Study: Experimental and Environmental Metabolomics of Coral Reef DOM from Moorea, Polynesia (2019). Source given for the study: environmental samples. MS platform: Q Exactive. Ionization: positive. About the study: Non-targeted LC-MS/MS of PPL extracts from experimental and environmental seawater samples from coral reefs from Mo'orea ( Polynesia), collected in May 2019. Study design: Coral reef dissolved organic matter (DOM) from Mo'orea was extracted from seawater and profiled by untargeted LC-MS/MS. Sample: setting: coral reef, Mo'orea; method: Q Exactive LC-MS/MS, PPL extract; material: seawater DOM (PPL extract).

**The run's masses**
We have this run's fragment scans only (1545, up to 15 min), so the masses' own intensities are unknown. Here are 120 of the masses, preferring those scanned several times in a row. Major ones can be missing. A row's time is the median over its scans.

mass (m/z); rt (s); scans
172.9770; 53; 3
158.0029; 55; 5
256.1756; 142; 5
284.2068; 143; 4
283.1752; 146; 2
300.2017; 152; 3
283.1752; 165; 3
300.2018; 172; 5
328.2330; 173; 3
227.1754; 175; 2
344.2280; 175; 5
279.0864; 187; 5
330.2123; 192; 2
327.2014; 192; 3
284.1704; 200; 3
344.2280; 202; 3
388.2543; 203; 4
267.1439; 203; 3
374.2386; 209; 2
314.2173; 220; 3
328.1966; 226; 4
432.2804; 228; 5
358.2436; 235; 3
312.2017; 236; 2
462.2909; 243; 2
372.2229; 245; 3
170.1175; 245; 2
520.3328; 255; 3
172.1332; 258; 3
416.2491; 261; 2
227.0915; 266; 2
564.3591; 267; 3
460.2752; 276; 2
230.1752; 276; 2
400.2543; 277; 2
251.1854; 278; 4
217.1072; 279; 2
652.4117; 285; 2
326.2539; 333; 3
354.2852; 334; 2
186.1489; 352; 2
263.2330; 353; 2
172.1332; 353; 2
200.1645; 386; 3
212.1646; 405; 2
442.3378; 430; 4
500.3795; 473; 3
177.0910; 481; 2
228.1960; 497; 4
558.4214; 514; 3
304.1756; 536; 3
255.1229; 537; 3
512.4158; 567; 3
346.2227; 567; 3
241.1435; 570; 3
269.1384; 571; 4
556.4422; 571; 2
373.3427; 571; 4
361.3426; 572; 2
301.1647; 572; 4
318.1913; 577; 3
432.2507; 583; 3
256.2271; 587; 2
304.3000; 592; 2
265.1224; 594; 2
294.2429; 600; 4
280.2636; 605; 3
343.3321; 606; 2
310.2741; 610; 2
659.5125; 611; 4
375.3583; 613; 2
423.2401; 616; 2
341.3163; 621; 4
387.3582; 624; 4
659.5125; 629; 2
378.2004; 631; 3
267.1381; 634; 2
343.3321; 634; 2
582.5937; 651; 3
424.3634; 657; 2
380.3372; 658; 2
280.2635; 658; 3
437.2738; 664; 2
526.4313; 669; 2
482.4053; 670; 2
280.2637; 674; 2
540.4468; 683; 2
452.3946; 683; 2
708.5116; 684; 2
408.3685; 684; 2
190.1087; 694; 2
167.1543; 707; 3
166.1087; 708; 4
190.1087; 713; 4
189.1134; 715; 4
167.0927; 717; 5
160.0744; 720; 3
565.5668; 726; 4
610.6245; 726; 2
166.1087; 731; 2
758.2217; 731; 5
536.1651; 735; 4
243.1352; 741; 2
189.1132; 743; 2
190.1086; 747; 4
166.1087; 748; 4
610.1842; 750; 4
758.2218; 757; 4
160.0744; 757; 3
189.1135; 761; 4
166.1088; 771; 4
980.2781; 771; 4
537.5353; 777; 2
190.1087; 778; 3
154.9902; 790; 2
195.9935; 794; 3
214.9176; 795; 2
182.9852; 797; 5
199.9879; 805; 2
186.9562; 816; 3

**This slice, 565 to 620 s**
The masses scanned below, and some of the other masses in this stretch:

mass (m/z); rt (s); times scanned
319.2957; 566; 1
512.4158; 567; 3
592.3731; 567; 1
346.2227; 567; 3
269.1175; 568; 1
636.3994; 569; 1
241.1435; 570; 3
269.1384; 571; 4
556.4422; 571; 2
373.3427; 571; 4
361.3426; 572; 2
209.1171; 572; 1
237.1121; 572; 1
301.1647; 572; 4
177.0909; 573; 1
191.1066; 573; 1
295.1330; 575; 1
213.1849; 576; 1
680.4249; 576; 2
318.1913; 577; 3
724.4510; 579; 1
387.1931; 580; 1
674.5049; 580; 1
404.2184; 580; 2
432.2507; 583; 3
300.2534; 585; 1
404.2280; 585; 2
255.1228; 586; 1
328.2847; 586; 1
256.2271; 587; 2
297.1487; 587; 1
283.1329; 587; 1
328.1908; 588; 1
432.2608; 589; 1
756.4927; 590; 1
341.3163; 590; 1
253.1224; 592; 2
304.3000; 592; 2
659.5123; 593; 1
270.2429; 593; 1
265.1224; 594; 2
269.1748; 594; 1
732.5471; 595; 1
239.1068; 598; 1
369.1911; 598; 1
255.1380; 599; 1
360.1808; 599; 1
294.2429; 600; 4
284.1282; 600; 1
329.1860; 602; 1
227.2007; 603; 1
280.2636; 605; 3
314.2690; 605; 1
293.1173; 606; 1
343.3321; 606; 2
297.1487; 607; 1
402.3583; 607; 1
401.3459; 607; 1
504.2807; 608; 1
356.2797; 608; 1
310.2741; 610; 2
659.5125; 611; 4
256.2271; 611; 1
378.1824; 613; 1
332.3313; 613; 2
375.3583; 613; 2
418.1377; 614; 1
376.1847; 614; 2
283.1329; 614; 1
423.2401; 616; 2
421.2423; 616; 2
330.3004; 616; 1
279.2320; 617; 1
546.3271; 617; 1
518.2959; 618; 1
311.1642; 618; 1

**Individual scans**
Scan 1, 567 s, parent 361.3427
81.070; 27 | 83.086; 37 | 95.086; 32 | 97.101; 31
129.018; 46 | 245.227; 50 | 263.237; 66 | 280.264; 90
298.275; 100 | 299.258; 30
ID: By mass alone: 129.018 C5H5O4+, 97.101 C7H13+, 95.086 C7H11+, 83.086 C6H11+, 81.070 C6H9+. Formula candidates: C20H45N2O3+, score 0.25. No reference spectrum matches.

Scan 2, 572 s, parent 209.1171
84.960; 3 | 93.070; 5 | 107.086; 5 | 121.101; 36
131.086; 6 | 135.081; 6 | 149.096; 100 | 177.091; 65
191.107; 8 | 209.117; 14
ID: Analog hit: Vanylglycol | COc1cc(C(O)CO)ccc1O | [M+H-H2O]+ | delta +42.0470 | +C3H6. That gives C12H17O3+. The formula is firmer than the structure.
Assigned peaks: 209.117 C12H17O3+ precursor | 191.107 C12H15O2+ loss of H2O | 177.091 C11H13O2+ loss of CH4O | 149.096 C10H13O+ loss of C2H4O2 | 135.081 C9H11O+ loss of C3H6O2 | 121.101 C9H13+ loss of C3H4O3

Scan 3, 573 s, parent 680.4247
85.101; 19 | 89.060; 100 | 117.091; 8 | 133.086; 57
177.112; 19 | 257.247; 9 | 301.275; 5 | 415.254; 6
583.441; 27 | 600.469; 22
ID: Tentatively CCCCCCCCCCCCOCCOCCOCCOCCOCCOCCOCCOCCOCCOS(=O)(=O)O or a related isomer (C30H62O13S, [M+NH4]+). (p = 0.54). Likely class: Organic sulfuric acids and derivatives.
Assigned peaks: 583.441 C30H63O10+ loss of H3NO3S | 415.254 C18H39O10+ | 301.275 C18H37O3+ | 257.247 C16H33O2+ | 177.112 C8H17O4+ | 133.086 C6H13O3+ | 117.091 C6H13O2+ | 89.060 C4H9O2+ | 85.101 C6H13+

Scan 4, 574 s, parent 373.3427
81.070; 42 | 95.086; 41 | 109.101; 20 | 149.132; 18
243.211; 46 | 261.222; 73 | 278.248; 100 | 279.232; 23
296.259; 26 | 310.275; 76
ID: By mass alone: 149.132 C11H17+, 109.101 C8H13+, 95.086 C7H11+, 81.070 C6H9+. Formula candidates: C21H45N2O3+, score 0.42. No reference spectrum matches.

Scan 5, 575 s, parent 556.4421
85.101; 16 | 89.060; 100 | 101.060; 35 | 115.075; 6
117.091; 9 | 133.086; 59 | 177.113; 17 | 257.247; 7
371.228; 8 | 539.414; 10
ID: Tentatively Octaethylene glycol monododecyl ether, CCCCCCCCCCCCOCCOCCOCCOCCOCCOCCOCCOCCO or a related isomer (C28H58O9, [M+NH4]+). (p = 0.56). Likely class: Organooxygen compounds.
Assigned peaks: 371.228 C16H35O9+ loss of C12H27N | 257.247 C16H33O2+ | 177.113 C8H17O4+ | 133.086 C6H13O3+ | 117.091 C6H13O2+ | 115.075 C6H11O2+ | 101.060 C5H9O2+ | 89.060 C4H9O2+ | 85.101 C6H13+

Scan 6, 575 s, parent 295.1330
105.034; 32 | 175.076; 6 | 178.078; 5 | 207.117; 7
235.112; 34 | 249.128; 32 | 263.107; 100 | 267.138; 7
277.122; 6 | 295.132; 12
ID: The ion is C19H19O3+. (p = 1.00).
Assigned peaks: 295.132 C19H19O3+ precursor | 267.138 C18H19O2+ loss of CO | 263.107 C18H15O2+ loss of CH4O | 249.128 C18H17O+ loss of CH2O2 | 235.112 C17H15O+ loss of C2H4O2 | 207.117 C16H15+ loss of C3H4O3 | 175.076 C11H11O2+ loss of C8H8O | 105.034 C7H5O+ loss of C12H14O2

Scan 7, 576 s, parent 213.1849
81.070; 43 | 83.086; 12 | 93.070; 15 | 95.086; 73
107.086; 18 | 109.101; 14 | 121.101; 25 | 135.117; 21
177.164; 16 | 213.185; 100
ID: Likely formula C13H24O2 ([M+H]+, ion C13H25O2+). (p = 0.89).
Assigned peaks: 213.185 C13H25O2+ precursor | 177.164 C13H21+ loss of 2 H2O | 135.117 C10H15+ | 109.101 C8H13+ loss of C5H12O2 | 107.086 C8H11+ | 95.086 C7H11+ loss of C6H14O2 | 93.070 C7H9+ | 83.086 C6H11+ loss of C7H14O2 | 81.070 C6H9+ loss of C7H16O2

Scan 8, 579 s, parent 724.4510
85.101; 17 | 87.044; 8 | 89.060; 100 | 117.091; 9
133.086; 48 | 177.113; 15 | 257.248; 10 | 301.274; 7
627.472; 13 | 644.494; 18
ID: Tentatively CCCCCCCCCCCCOCCOCCOCCOCCOCCOCCOCCOCCOCCOCCOS(=O)(=O)O or a related isomer (C32H66O14S, [M+NH4]+). (p = 0.66). Likely class: Organic sulfuric acids and derivatives.
Assigned peaks: 301.274 C18H37O3+ | 257.248 C16H33O2+ | 177.113 C8H17O4+ | 133.086 C6H13O3+ | 117.091 C6H13O2+ | 89.060 C4H9O2+ | 87.044 C4H7O2+ | 85.101 C6H13+

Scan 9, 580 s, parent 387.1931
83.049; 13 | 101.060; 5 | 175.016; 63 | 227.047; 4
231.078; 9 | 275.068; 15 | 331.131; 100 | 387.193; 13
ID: Best ion formula, uncertain: C21H27N2O5+. A better scan would help confirm this.

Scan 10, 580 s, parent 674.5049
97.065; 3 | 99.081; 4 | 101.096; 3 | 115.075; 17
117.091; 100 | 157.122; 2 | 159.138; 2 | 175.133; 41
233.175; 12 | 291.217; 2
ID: Likely PPG (11), CC(O)COC(C)COC(C)COC(C)COC(C)COC(C)COC(C)COC(C)COC(C)COC(C)COC(C)CO (C33H68O12, [M+NH4]+). (p = 0.71). Likely class: Organooxygen compounds.
Possible structures for C33H68O12 [M+NH4]+ (probability): PPG (11), CC(O)COC(C)COC(C)COC(C)COC(C)COC(C)COC(C)COC(C)COC(C)COC(C)COC(C)CO: 0.71 | other: 0.29
Assigned peaks: 233.175 C12H25O4+ | 175.133 C9H19O3+ | 117.091 C6H13O2+ | 115.075 C6H11O2+ | 99.081 C6H11O+

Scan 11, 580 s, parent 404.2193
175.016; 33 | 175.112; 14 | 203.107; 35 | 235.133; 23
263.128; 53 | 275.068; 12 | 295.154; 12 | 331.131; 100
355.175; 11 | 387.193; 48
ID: Mass differences fit NH3 to 387.193. Formula candidates: C24H31NNaO3+, score 0.15. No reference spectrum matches.

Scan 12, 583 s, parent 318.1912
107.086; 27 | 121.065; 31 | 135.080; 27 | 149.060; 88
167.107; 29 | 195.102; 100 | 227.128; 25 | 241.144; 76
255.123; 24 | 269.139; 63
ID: Likely formula C15H24O6 ([M+NH4]+, ion C15H28NO6+). (p = 0.96).
Assigned peaks: 269.139 C14H21O5+ | 255.123 C13H19O5+ | 241.144 C13H21O4+ loss of C2H7NO2 | 227.128 C12H19O4+ loss of C3H9NO2 | 167.107 C10H15O2+ loss of C5H13NO4 | 149.060 C9H9O2+ | 135.080 C9H11O+ | 121.065 C8H9O+ | 107.086 C8H11+

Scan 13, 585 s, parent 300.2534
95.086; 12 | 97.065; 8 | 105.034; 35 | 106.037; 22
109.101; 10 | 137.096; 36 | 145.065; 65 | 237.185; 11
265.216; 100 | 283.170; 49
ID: Likely formula C17H30O3 ([M+NH4]+, ion C17H34NO3+). (p = 0.83).
Assigned peaks: 265.216 C17H29O2+ loss of H2O + NH3 | 237.185 C15H25O2+ | 137.096 C9H13O+ | 109.101 C8H13+ loss of C9H21NO3 | 105.034 C7H5O+ | 97.065 C6H9O+ | 95.086 C7H11+

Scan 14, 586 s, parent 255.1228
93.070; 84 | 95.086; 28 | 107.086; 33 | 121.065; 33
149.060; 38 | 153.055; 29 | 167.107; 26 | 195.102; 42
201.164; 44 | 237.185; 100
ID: The ion is C13H19O5+. (p = 0.97).
Assigned peaks: 195.102 C11H15O3+ loss of C2H4O2 | 167.107 C10H15O2+ loss of C3H4O3 | 153.055 C8H9O3+ loss of C5H10O2 | 149.060 C9H9O2+ loss of C4H10O3 | 121.065 C8H9O+ loss of C5H10O4 | 107.086 C8H11+ loss of C5H8O5 | 95.086 C7H11+ loss of C6H8O5 | 93.070 C7H9+ loss of C6H10O5

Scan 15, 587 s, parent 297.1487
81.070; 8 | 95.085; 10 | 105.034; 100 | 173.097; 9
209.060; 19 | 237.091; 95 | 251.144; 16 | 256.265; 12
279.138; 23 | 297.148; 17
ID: The ion is C19H21O3+. (p = 1.00).
Assigned peaks: 297.148 C19H21O3+ precursor | 279.138 C19H19O2+ loss of H2O | 251.144 C18H19O+ loss of CH2O2 | 237.091 C16H13O2+ loss of C3H8O | 209.060 C14H9O2+ loss of C5H12O | 173.097 C12H13O+ loss of C7H8O2 | 105.034 C7H5O+ loss of C12H16O2 | 95.085 C7H11+ | 81.070 C6H9+

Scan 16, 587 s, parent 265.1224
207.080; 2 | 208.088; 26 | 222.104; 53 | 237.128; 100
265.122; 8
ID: The ion is C18H17O2+. (p = 0.99).
Assigned peaks: 265.122 C18H17O2+ precursor | 237.128 C17H17O+ loss of CO | 222.104 C16H14O+• | 208.088 C15H12O+•

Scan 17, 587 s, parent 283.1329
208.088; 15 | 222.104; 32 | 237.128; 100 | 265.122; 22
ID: Likely formula C18H18O3 ([M+H]+, ion C18H19O3+). (p = 0.76).
Assigned peaks: 265.122 C18H17O2+ loss of H2O | 237.128 C17H17O+ loss of CH2O2 | 222.104 C16H14O+• | 208.088 C15H12O+•

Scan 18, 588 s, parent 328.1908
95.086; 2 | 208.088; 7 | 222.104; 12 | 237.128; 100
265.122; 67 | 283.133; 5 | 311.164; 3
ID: The ion is C20H26NO3+. (p = 1.00).
Assigned peaks: 283.133 C18H19O3+ loss of C2H7N | 265.122 C18H17O2+ | 237.128 C17H17O+ loss of C3H9NO2 | 222.104 C16H14O+•

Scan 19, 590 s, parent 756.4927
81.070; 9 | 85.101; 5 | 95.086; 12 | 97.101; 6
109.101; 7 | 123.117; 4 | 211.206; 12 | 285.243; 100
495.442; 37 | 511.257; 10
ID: The fragments point to sulfoquinovosyldiacylglycerol: SQDG 14:0_14:0, C37H70O12S, [M+NH4]+.
Assigned peaks: 511.257 C23H43O10S+ | 495.442 C31H59O4+ | 285.243 C17H33O3+ | 211.206 C14H27O+ | 123.117 C9H15+ | 109.101 C8H13+ | 97.101 C7H13+ | 95.086 C7H11+ | 85.101 C6H13+ | 81.070 C6H9+

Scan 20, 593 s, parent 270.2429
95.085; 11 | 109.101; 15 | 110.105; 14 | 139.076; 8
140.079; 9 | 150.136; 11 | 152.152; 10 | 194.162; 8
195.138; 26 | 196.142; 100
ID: Likely formula C16H28O2 ([M+NH4]+, ion C16H32NO2+).

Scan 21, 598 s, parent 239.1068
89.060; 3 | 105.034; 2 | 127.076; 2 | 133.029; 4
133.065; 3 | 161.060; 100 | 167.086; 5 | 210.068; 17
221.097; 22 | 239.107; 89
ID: The ion is C16H15O2+. (p = 1.00).
Assigned peaks: 239.107 C16H15O2+ precursor | 221.097 C16H13O+ loss of H2O | 210.068 C14H10O2+• | 167.086 C13H11+ loss of C3H4O2 | 161.060 C10H9O2+ loss of C6H6 | 133.029 C8H5O2+ loss of C8H10

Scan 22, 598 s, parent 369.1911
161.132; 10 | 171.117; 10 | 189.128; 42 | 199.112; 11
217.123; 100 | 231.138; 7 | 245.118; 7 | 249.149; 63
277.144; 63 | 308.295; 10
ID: Likely formula C19H28O7 ([M+H]+, ion C19H29O7+). (p = 0.98).
Assigned peaks: 277.144 C16H21O4+ loss of C3H8O3 | 249.149 C15H21O3+ loss of C4H8O4 | 231.138 C15H19O2+ loss of C4H10O5 | 217.123 C14H17O2+ loss of C5H12O5 | 199.112 C14H15O+ | 189.128 C13H17O+ loss of C6H12O6 | 171.117 C13H15+ loss of C6H14O7 | 161.132 C12H17+

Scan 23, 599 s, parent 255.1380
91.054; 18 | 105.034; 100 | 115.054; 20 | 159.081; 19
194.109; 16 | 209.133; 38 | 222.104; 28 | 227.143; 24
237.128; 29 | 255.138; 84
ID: The ion is C17H19O2+. (p = 1.00).
Assigned peaks: 255.138 C17H19O2+ precursor | 237.128 C17H17O+ loss of H2O | 227.143 C16H19O+ loss of CO | 222.104 C16H14O+• | 209.133 C16H17+ loss of CH2O2 | 194.109 C15H14+• | 159.081 C11H11O+ loss of C6H8O | 115.054 C9H7+ loss of C8H12O2 | 105.034 C7H5O+ loss of C10H14O | 91.054 C7H7+ loss of C10H12O2

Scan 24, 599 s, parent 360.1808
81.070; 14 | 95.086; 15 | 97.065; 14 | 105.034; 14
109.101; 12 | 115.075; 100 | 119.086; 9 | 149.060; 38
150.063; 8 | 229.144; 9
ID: Best ion formula, uncertain: C20H26NO5+. (p = 0.90).
Assigned peaks: 229.144 C12H21O4+ loss of C8H5NO | 149.060 C9H9O2+ | 119.086 C9H11+ | 115.075 C6H11O2+ | 109.101 C8H13+ | 105.034 C7H5O+ | 97.065 C6H9O+ | 95.086 C7H11+ | 81.070 C6H9+

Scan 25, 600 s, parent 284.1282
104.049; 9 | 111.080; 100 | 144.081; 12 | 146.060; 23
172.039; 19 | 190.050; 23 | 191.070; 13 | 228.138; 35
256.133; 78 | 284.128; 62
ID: The ion is C17H18NO3+. (p = 1.00).
Assigned peaks: 284.128 C17H18NO3+ precursor | 256.133 C16H18NO2+ loss of CO | 228.138 C15H18NO+ loss of C2O2 | 191.070 C11H11O3+ loss of C6H7N | 190.050 C10H8NO3+ loss of C7H10 | 172.039 C10H6NO2+ loss of C7H12O | 146.060 C9H8NO+ loss of C8H10O2 | 144.081 C10H10N+ loss of C7H8O3 | 111.080 C7H11O+ loss of C10H7NO2 | 104.049 C7H6N+ loss of C10H12O3

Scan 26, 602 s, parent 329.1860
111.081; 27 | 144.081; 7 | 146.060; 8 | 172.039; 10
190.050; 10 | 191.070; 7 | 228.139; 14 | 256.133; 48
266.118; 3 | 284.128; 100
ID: Likely formula C19H24N2O3 ([M+H]+, ion C19H25N2O3+). (p = 0.84).
Assigned peaks: 284.128 C17H18NO3+ loss of C2H7N | 256.133 C16H18NO2+ loss of C3H7NO | 228.139 C15H18NO+ loss of C4H7NO2 | 191.070 C11H11O3+ loss of C8H14N2 | 190.050 C10H8NO3+ loss of C9H17N | 172.039 C10H6NO2+ loss of C9H19NO | 146.060 C9H8NO+ loss of C10H17NO2 | 144.081 C10H10N+ loss of C9H15NO3 | 111.081 C7H11O+

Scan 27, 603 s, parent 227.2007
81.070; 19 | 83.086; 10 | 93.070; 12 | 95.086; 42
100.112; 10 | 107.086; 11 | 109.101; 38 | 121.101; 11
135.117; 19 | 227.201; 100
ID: Likely formula C14H26O2 ([M+H]+, ion C14H27O2+). (p = 0.95).
Assigned peaks: 227.201 C14H27O2+ precursor | 121.101 C9H13+ | 109.101 C8H13+ loss of C6H14O2 | 107.086 C8H11+ | 95.086 C7H11+ loss of C7H16O2 | 93.070 C7H9+ | 83.086 C6H11+ loss of C8H16O2 | 81.070 C6H9+ loss of C8H18O2

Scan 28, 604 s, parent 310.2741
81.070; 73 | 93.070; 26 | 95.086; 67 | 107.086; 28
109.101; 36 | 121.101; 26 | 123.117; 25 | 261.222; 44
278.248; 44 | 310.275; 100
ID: The ion is C19H36NO2+. (p = 0.99).
Assigned peaks: 310.275 C19H36NO2+ precursor | 278.248 C18H32NO+ loss of CH4O | 261.222 C18H29O+ | 123.117 C9H15+ loss of C10H21NO2 | 121.101 C9H13+ loss of C10H23NO2 | 109.101 C8H13+ | 107.086 C8H11+ | 95.086 C7H11+ | 93.070 C7H9+ | 81.070 C6H9+

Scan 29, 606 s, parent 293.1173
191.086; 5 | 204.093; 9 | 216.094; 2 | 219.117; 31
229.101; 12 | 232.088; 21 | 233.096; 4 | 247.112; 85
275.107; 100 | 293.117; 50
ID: Likely formula C19H16O3 ([M+H]+, ion C19H17O3+). (p = 0.85).
Assigned peaks: 293.117 C19H17O3+ precursor | 275.107 C19H15O2+ loss of H2O | 247.112 C18H15O+ loss of CH2O2 | 232.088 C17H12O+• | 229.101 C18H13+ loss of CH2O2 + H2O | 219.117 C17H15+ loss of C2H2O3 | 191.086 C15H11+ loss of C4H6O3

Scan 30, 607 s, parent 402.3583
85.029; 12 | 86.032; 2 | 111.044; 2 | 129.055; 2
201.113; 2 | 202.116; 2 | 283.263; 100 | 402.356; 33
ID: Precursor ion composition C23H48NO4+; no structure assigned.
Assigned peaks: 402.356 C23H48NO4+ precursor | 283.263 C18H35O2+ loss of C5H13NO2 | 85.029 C4H5O2+

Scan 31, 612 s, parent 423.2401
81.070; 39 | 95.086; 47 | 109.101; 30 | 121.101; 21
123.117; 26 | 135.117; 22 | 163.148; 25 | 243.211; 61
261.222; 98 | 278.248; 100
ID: By mass alone: 163.148 C12H19+, 135.117 C10H15+, 123.117 C9H15+, 121.101 C9H13+, 109.101 C8H13+, 95.086 C7H11+, 81.070 C6H9+. No formula scored well. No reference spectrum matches.

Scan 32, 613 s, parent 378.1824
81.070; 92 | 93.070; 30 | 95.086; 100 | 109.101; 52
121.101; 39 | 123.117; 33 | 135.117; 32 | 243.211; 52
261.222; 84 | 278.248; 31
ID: By mass alone: 135.117 C10H15+, 123.117 C9H15+, 121.101 C9H13+, 109.101 C8H13+, 95.086 C7H11+, 93.070 C7H9+, 81.070 C6H9+. Formula candidates: C20H29NO4P+, score 0.10. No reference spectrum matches.

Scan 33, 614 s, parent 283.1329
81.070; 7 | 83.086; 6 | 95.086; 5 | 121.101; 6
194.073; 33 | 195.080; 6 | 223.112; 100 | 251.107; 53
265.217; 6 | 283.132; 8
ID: The ion is C18H19O3+. (p = 0.99).
Assigned peaks: 283.132 C18H19O3+ precursor | 251.107 C17H15O2+ loss of CH4O | 223.112 C16H15O+ loss of C2H4O2 | 195.080 C14H11O+ loss of C4H8O2 | 194.073 C14H10O+• | 121.101 C9H13+ loss of C9H6O3 | 95.086 C7H11+ loss of C11H8O3 | 83.086 C6H11+ | 81.070 C6H9+

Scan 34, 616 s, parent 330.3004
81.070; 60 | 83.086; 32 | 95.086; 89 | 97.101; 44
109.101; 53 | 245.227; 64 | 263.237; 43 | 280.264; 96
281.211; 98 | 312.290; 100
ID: The ion is C19H40NO3+. (p = 0.99).
Assigned peaks: 312.290 C19H38NO2+ loss of H2O | 280.264 C18H34NO+ | 263.237 C18H31O+ | 245.227 C18H29+ | 109.101 C8H13+ | 97.101 C7H13+ | 95.086 C7H11+ | 83.086 C6H11+ | 81.070 C6H9+

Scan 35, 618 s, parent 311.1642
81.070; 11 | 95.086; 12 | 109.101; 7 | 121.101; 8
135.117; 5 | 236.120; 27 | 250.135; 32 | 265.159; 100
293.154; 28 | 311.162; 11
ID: The ion is C20H23O3+. (p = 1.00).
Assigned peaks: 311.162 C20H23O3+ precursor | 293.154 C20H21O2+ loss of H2O | 265.159 C19H21O+ loss of CH2O2 | 250.135 C18H18O+• | 236.120 C17H16O+• | 135.117 C10H15+ loss of C10H8O3 | 121.101 C9H13+ loss of C11H10O3 | 109.101 C8H13+ | 95.086 C7H11+ | 81.070 C6H9+

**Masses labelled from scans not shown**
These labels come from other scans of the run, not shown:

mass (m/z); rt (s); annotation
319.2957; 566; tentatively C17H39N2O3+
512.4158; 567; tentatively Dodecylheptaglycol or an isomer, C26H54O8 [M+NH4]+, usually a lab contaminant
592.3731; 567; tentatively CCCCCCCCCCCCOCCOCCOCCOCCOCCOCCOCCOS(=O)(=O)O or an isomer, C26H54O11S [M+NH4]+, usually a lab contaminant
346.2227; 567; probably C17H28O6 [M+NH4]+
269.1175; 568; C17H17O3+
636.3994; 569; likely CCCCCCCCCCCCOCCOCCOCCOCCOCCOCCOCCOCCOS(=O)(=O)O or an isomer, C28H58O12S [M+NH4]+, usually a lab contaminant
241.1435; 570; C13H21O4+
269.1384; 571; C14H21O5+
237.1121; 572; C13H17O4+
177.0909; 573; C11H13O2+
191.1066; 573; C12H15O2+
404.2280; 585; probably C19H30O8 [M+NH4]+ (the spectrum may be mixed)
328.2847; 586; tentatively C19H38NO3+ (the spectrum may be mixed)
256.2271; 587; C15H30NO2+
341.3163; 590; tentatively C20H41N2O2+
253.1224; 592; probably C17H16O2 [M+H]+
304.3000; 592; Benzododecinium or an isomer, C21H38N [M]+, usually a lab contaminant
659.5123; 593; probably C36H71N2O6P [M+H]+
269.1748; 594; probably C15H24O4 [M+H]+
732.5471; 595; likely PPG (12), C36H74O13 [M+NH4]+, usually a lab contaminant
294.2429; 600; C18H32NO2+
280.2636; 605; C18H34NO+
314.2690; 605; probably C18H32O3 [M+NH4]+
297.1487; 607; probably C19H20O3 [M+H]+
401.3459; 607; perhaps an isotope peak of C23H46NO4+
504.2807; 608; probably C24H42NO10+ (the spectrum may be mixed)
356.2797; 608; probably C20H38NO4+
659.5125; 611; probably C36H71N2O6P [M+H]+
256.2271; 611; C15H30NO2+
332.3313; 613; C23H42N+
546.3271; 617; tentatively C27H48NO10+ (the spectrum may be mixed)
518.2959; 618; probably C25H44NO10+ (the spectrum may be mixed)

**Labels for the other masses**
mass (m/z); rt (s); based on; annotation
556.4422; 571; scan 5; tentatively Octaethylene glycol monododecyl ether or an isomer, C28H58O9 [M+NH4]+, usually a lab contaminant
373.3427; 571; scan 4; no label
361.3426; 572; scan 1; no label
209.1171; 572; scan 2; C12H17O3+
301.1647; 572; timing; probably [M+H]+ of the molecule that gives 318.1913 (C15H24O6)
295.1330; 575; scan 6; C19H19O3+
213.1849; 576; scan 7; probably C13H24O2 [M+H]+
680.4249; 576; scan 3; tentatively CCCCCCCCCCCCOCCOCCOCCOCCOCCOCCOCCOCCOCCOS(=O)(=O)O or an isomer, C30H62O13S [M+NH4]+, usually a lab contaminant
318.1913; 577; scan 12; probably C15H24O6 [M+NH4]+
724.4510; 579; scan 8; tentatively CCCCCCCCCCCCOCCOCCOCCOCCOCCOCCOCCOCCOCCOCCOS(=O)(=O)O or an isomer, C32H66O14S [M+NH4]+, usually a lab contaminant
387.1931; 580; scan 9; tentatively C21H27N2O5+
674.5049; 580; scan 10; likely PPG (11), C33H68O12 [M+NH4]+, usually a lab contaminant
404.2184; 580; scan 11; no label
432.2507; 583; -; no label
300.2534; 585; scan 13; probably C17H30O3 [M+NH4]+
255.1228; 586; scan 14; C13H19O5+
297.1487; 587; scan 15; C19H21O3+
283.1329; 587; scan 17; probably C18H18O3 [M+H]+
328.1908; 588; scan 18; C20H26NO3+
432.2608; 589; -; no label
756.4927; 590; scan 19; SQDG 14:0_14:0, C37H70O12S [M+NH4]+
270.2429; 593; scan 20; probably C16H28O2 [M+NH4]+
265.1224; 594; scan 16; C18H17O2+
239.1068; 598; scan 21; C16H15O2+
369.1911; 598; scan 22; probably C19H28O7 [M+H]+
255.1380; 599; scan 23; C17H19O2+
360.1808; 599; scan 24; tentatively C20H26NO5+
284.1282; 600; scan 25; C17H18NO3+
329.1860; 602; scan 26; probably C19H24N2O3 [M+H]+
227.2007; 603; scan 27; probably C14H26O2 [M+H]+
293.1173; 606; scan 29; probably C19H16O3 [M+H]+
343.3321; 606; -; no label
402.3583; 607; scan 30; C23H48NO4+
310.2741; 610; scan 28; C19H36NO2+
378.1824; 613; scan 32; no label
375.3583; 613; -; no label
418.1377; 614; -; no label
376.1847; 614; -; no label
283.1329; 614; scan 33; C18H19O3+
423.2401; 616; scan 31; no label
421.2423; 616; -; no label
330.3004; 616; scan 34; C19H40NO3+
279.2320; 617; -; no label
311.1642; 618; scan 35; C20H23O3+

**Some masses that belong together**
- At 577 s, 2 masses probably come from one molecule, C15H24O6: 318.1913 [M+NH4]+ and 301.1647 [M+H]+.